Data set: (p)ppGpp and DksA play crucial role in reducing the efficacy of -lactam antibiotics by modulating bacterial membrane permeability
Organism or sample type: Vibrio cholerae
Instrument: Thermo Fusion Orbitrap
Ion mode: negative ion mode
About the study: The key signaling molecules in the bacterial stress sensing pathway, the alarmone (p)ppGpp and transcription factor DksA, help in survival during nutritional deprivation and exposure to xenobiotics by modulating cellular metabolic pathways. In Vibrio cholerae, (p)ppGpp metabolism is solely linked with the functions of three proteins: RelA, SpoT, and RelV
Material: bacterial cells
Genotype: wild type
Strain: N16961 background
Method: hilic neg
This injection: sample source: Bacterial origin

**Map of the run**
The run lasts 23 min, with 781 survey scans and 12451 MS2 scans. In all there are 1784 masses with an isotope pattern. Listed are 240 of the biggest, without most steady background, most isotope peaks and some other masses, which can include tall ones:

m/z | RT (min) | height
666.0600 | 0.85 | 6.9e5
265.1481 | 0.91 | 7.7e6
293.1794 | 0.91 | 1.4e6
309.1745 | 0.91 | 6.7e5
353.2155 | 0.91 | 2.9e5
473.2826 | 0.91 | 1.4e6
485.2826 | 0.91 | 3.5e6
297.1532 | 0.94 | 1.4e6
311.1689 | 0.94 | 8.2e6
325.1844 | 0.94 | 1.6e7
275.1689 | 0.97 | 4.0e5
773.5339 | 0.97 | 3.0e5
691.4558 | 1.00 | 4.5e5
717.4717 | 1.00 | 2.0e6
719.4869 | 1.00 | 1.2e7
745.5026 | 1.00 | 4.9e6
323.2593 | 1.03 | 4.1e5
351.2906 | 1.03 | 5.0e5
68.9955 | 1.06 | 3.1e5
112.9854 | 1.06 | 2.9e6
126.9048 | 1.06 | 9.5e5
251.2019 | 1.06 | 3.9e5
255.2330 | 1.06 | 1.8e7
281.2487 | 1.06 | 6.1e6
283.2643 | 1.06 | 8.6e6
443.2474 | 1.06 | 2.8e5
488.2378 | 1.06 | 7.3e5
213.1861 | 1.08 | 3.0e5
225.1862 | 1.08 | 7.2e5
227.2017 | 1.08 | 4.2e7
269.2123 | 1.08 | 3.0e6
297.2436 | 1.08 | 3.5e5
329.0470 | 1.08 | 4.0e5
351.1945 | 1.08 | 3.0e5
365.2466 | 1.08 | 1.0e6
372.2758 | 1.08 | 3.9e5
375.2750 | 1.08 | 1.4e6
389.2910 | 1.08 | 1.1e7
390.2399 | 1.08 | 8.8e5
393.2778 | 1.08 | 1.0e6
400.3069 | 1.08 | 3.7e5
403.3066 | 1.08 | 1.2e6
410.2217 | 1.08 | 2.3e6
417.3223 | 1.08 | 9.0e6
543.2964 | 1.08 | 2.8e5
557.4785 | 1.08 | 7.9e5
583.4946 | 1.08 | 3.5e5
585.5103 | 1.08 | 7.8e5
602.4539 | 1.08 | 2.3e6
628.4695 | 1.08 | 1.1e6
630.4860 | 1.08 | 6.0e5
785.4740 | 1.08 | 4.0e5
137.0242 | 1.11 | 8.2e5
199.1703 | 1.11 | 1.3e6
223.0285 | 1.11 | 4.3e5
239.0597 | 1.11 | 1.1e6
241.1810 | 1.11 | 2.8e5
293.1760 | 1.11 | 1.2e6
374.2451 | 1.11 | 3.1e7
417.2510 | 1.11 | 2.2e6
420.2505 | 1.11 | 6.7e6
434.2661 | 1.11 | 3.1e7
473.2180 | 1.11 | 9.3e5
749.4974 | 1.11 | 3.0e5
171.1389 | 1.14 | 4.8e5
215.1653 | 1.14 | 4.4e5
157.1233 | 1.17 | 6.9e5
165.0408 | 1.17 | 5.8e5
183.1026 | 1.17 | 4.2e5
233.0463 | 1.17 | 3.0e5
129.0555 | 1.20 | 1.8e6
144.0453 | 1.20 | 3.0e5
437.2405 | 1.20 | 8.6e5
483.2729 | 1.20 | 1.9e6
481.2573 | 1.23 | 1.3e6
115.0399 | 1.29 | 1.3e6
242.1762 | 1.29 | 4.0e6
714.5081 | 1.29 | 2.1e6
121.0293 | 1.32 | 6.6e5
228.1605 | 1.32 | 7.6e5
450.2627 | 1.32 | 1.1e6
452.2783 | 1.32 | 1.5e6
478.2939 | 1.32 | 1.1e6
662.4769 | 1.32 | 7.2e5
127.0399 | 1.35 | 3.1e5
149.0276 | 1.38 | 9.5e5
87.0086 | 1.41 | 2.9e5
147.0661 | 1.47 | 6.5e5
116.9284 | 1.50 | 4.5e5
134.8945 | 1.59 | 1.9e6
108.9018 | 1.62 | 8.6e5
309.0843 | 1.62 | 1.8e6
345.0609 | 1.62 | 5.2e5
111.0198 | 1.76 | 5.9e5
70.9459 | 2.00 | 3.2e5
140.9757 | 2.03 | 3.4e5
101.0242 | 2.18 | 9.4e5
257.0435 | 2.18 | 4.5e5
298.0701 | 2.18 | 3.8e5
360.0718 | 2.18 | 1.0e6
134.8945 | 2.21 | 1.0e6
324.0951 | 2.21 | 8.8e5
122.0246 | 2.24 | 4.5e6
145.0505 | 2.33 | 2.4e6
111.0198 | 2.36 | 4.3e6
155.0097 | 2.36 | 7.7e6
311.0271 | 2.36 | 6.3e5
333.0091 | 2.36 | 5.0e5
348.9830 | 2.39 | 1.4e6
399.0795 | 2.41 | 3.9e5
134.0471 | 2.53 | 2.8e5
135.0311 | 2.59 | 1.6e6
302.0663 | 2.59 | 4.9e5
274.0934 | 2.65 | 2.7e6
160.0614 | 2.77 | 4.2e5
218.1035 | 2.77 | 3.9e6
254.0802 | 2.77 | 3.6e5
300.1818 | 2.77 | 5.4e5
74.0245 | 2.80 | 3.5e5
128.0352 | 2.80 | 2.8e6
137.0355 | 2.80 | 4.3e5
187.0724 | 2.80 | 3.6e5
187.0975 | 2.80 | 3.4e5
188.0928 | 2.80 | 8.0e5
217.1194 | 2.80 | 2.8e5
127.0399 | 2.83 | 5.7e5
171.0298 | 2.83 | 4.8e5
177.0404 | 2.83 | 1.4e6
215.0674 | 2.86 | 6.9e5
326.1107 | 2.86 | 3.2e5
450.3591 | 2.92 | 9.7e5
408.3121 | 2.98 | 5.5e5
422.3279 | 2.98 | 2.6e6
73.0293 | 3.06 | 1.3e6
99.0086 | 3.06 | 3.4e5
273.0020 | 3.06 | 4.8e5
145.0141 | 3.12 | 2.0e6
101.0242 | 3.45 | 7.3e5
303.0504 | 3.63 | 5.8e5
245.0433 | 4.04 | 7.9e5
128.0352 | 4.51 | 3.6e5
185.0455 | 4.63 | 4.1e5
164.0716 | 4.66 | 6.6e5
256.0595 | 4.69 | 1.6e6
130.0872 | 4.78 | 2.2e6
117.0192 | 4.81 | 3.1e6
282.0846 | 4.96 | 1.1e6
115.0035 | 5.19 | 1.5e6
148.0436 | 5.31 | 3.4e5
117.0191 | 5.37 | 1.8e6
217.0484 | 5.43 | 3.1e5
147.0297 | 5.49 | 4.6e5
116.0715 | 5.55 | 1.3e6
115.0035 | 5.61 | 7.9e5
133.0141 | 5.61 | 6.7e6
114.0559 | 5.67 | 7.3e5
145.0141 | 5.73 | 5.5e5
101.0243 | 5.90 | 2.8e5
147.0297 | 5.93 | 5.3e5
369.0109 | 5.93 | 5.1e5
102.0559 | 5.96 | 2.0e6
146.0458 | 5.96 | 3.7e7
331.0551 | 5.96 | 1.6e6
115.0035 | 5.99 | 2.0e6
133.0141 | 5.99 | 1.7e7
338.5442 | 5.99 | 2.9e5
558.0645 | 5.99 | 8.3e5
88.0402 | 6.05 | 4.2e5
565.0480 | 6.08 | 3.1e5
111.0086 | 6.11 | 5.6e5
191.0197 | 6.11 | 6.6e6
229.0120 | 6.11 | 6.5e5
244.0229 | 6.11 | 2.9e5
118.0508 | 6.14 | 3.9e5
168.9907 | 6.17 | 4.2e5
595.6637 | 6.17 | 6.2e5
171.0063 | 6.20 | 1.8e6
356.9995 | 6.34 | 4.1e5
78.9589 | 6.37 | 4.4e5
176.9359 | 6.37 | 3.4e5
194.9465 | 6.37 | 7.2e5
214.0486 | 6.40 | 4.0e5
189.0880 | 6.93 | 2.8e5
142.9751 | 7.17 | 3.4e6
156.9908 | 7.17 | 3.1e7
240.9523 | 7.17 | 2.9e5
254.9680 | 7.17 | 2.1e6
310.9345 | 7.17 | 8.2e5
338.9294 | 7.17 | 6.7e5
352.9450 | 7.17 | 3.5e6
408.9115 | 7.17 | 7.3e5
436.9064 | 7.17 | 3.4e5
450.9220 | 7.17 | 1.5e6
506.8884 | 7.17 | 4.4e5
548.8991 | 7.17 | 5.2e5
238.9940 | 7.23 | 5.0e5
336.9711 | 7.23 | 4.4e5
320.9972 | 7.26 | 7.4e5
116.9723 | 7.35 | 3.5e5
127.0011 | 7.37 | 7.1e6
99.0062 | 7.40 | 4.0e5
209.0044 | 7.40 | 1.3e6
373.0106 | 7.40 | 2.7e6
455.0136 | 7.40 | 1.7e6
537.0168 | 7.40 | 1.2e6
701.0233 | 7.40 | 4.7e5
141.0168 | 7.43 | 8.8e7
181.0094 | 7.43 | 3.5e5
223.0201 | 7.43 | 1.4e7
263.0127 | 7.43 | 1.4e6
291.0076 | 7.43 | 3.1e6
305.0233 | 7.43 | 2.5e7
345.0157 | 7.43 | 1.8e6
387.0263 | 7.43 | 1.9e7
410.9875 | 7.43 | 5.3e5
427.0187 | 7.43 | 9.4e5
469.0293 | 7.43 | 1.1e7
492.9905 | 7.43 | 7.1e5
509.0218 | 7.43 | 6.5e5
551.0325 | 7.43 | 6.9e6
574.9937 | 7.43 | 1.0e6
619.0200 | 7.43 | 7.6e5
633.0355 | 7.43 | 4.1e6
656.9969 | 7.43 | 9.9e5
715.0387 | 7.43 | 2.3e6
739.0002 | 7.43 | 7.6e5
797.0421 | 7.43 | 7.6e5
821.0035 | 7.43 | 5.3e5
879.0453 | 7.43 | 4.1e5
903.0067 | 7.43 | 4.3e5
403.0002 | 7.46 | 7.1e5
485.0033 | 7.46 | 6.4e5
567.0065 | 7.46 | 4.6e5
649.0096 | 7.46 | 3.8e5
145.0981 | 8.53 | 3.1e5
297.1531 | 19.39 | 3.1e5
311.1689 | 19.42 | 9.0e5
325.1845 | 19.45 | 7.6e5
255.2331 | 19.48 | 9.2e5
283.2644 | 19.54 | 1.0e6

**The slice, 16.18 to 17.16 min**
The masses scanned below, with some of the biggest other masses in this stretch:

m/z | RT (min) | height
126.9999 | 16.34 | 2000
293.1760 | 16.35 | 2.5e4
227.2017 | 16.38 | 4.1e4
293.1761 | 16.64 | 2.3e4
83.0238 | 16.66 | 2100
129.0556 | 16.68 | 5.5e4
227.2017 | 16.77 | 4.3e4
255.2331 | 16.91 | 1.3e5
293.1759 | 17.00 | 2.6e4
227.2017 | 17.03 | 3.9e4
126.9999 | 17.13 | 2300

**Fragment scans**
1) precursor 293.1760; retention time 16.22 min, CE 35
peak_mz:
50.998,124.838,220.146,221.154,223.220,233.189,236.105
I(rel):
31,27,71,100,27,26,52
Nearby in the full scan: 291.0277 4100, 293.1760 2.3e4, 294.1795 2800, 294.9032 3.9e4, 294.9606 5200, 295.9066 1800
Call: Composition C17H25O4-; not identified further. Confidence 1.00.

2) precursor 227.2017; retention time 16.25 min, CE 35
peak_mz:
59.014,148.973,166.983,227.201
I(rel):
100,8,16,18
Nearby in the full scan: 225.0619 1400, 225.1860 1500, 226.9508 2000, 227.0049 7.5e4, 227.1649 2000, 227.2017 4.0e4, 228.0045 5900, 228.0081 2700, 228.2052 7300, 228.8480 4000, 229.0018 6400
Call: Likely formula C14H28O2 ([M-H]-, ion C14H27O2-). Confidence 0.94. Class: Fatty Acyls.
Candidates for C14H28O2 [M-H]-, with the chance of each: Dodecyl acetate, CCCCCCCCCCCCOC(C)=O: 11% | Myristic acid, CCCCCCCCCCCCCC(=O)O: 10% | not listed: 79%

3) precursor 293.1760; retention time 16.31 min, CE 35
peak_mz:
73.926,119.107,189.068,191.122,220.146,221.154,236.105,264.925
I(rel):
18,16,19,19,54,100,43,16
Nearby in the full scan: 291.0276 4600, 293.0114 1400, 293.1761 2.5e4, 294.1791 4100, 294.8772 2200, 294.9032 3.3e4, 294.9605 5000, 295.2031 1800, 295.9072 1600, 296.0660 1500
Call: Peaks explained: 221.154 C14H21O2-, 119.107 C6H15O2-. Composition C17H25O4-; not identified further. Confidence 1.00.

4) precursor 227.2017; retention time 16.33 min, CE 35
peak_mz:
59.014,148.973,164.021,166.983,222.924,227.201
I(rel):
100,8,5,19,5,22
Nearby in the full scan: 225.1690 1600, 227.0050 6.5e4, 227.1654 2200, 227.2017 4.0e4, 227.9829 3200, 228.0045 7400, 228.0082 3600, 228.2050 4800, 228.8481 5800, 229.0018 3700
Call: Likely formula C14H28O2 ([M-H]-, ion C14H27O2-). Confidence 0.94. Class: Fatty Acyls.
Candidates for C14H28O2 [M-H]-, with the chance of each: Dodecyl acetate, CCCCCCCCCCCCOC(C)=O: 11% | Myristic acid, CCCCCCCCCCCCCC(=O)O: 10% | not listed: 79%

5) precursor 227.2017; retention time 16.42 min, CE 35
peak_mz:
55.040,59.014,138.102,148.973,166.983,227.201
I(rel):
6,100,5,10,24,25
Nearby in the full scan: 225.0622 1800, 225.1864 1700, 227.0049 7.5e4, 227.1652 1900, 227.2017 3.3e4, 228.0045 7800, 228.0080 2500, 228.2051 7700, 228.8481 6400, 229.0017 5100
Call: Likely formula C14H28O2 ([M-H]-, ion C14H27O2-). Confidence 0.94. Class: Fatty Acyls.
Candidates for C14H28O2 [M-H]-, with the chance of each: Dodecyl acetate, CCCCCCCCCCCCOC(C)=O: 11% | Myristic acid, CCCCCCCCCCCCCC(=O)O: 10% | not listed: 79%

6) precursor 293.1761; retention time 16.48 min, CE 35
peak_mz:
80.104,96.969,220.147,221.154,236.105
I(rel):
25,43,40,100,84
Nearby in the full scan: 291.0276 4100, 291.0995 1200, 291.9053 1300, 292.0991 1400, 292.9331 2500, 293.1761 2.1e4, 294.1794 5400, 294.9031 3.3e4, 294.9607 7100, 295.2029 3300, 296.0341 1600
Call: Composition C17H25O4-; not identified further. Confidence 1.00.

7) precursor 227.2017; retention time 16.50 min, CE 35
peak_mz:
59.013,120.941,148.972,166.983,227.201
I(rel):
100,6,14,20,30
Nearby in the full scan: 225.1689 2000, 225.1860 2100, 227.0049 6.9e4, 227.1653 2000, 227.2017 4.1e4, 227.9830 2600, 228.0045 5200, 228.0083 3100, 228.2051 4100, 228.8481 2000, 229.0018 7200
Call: Likely formula C14H28O2 ([M-H]-, ion C14H27O2-). Confidence 0.94. Class: Fatty Acyls.
Candidates for C14H28O2 [M-H]-, with the chance of each: Dodecyl acetate, CCCCCCCCCCCCOC(C)=O: 11% | Myristic acid, CCCCCCCCCCCCCC(=O)O: 10% | not listed: 79%

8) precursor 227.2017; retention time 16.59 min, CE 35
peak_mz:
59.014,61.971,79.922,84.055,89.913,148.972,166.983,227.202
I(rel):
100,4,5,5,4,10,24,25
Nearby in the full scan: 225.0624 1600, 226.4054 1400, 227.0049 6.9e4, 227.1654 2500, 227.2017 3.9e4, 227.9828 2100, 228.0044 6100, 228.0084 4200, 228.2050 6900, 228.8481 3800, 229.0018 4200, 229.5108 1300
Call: Likely formula C14H28O2 ([M-H]-, ion C14H27O2-). Confidence 0.94.
Candidates for C14H28O2 [M-H]-, with the chance of each: Dodecyl acetate, CCCCCCCCCCCCOC(C)=O: 11% | Myristic acid, CCCCCCCCCCCCCC(=O)O: 10% | not listed: 79%

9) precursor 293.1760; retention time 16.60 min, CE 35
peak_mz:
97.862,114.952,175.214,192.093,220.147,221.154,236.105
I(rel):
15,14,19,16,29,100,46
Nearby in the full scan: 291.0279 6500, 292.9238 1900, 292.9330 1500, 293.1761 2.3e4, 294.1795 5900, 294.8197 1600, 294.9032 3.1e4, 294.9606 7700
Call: Composition C17H25O4-; not identified further. Confidence 1.00.

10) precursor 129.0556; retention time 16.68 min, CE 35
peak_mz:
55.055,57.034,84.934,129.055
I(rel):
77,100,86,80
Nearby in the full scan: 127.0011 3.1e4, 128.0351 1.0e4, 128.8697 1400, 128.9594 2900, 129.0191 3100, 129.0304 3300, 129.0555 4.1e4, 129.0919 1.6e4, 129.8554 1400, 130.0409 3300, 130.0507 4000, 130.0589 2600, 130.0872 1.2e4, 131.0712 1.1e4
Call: Assigned product ions: 57.034 C3H5O-, 55.055 C4H7-. Composition C6H9O3-; not identified further. Confidence 1.00.

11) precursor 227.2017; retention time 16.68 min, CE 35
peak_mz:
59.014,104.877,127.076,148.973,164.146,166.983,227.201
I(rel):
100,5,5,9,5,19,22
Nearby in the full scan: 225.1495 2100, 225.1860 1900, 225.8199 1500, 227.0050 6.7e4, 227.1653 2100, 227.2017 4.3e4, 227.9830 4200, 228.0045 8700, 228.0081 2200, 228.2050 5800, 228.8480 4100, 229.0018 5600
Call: Assigned product ions: 127.076 C7H11O2-, 59.014 C2H3O2-. Likely formula C14H28O2 ([M-H]-, ion C14H27O2-). Confidence 0.94.
Candidates for C14H28O2 [M-H]-, with the chance of each: Dodecyl acetate, CCCCCCCCCCCCOC(C)=O: 11% | Myristic acid, CCCCCCCCCCCCCC(=O)O: 10% | not listed: 79%

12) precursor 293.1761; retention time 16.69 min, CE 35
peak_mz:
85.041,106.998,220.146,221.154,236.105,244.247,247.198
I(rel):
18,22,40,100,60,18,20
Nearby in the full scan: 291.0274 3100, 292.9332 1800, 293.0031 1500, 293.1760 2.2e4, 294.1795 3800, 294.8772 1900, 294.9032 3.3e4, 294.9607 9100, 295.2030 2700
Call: Composition C17H25O4-; not identified further. Confidence 1.00.

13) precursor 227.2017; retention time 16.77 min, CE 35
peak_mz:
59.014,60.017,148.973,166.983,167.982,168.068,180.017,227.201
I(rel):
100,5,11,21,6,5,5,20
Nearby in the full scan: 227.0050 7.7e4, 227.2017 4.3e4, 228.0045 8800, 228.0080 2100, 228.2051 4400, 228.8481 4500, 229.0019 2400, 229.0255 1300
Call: Likely formula C14H28O2 ([M-H]-, ion C14H27O2-). Confidence 0.93. Class: Fatty Acyls.
Candidates for C14H28O2 [M-H]-, with the chance of each: Dodecyl acetate, CCCCCCCCCCCCOC(C)=O: 11% | Myristic acid, CCCCCCCCCCCCCC(=O)O: 10% | not listed: 79%

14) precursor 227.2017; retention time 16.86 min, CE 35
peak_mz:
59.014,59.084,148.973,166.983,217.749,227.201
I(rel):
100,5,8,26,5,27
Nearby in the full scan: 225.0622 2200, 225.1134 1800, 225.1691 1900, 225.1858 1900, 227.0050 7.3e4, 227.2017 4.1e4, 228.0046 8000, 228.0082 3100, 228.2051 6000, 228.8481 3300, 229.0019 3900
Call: Likely formula C14H28O2 ([M-H]-, ion C14H27O2-). Confidence 0.94. Class: Fatty Acyls.
Candidates for C14H28O2 [M-H]-, with the chance of each: Dodecyl acetate, CCCCCCCCCCCCOC(C)=O: 11% | Myristic acid, CCCCCCCCCCCCCC(=O)O: 10% | not listed: 79%

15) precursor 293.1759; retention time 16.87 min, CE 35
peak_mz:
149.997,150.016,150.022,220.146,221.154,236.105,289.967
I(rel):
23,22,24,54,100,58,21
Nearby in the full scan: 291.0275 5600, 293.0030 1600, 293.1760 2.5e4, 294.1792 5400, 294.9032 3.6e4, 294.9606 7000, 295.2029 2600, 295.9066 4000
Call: Composition C17H25O4-; not identified further. Confidence 1.00.

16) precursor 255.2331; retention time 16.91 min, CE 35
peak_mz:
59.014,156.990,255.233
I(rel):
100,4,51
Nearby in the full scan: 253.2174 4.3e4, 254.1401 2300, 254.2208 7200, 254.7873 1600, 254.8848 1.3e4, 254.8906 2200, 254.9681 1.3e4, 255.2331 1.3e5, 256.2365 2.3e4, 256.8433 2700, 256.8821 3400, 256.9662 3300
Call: Likely formula C16H32O2 ([M-H]-, ion C16H31O2-). Confidence 0.94. Class: Fatty Acyls.

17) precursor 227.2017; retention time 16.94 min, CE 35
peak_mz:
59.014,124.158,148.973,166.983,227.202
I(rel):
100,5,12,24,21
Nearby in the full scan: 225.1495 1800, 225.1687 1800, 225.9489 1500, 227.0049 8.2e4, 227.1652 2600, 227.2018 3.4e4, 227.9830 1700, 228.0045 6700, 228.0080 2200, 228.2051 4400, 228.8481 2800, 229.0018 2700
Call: Likely formula C14H28O2 ([M-H]-, ion C14H27O2-). Confidence 0.94.
Candidates for C14H28O2 [M-H]-, with the chance of each: Dodecyl acetate, CCCCCCCCCCCCOC(C)=O: 11% | Myristic acid, CCCCCCCCCCCCCC(=O)O: 10% | not listed: 79%

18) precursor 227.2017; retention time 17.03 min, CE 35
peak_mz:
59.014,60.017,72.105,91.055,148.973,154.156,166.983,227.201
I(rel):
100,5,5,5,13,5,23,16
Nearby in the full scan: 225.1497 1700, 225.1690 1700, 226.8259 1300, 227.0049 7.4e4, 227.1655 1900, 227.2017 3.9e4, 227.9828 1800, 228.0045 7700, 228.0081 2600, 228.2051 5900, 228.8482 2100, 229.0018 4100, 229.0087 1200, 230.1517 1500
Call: Fragment formulas: 91.055 C7H7-, 59.014 C2H3O2-. Likely formula C14H28O2 ([M-H]-, ion C14H27O2-). Confidence 0.94. Class: Fatty Acyls.
Candidates for C14H28O2 [M-H]-, with the chance of each: Dodecyl acetate, CCCCCCCCCCCCOC(C)=O: 11% | Myristic acid, CCCCCCCCCCCCCC(=O)O: 10% | not listed: 79%

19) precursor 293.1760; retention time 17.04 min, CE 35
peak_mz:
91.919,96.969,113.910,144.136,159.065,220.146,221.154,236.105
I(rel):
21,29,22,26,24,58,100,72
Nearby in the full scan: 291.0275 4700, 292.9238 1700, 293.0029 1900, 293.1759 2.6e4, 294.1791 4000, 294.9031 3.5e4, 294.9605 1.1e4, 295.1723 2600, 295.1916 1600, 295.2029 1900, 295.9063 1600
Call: Assigned ions: 221.154 C14H21O2-, 159.065 C7H11O4-. Composition C17H25O4-; not identified further. Confidence 1.00.

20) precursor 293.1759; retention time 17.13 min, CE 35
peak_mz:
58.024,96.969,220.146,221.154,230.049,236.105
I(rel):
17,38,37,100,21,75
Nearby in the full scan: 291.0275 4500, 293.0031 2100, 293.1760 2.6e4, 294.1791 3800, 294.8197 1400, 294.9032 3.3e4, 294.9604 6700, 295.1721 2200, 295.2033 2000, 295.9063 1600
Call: Composition C17H25O4-; not identified further. Confidence 1.00.

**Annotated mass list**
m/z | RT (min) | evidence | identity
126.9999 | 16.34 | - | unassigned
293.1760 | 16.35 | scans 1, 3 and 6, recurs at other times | C17H25O4- (perhaps background, or a peak's tail)
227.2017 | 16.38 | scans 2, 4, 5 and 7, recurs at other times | probably C14H28O2 [M-H]- (perhaps background, or a peak's tail)
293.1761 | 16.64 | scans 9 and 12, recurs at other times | C17H25O4- (perhaps background, or a peak's tail)
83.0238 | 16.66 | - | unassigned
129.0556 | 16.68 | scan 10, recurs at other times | C6H9O3- (perhaps background, or a peak's tail)
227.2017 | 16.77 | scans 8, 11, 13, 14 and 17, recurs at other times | probably C14H28O2 [M-H]- (perhaps background, or a peak's tail)
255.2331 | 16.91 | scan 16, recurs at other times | probably C16H32O2 [M-H]- (perhaps background, or a peak's tail)
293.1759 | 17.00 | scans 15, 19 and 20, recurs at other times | C17H25O4- (perhaps background, or a peak's tail)
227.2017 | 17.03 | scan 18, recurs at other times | probably C14H28O2 [M-H]- (perhaps background, or a peak's tail)
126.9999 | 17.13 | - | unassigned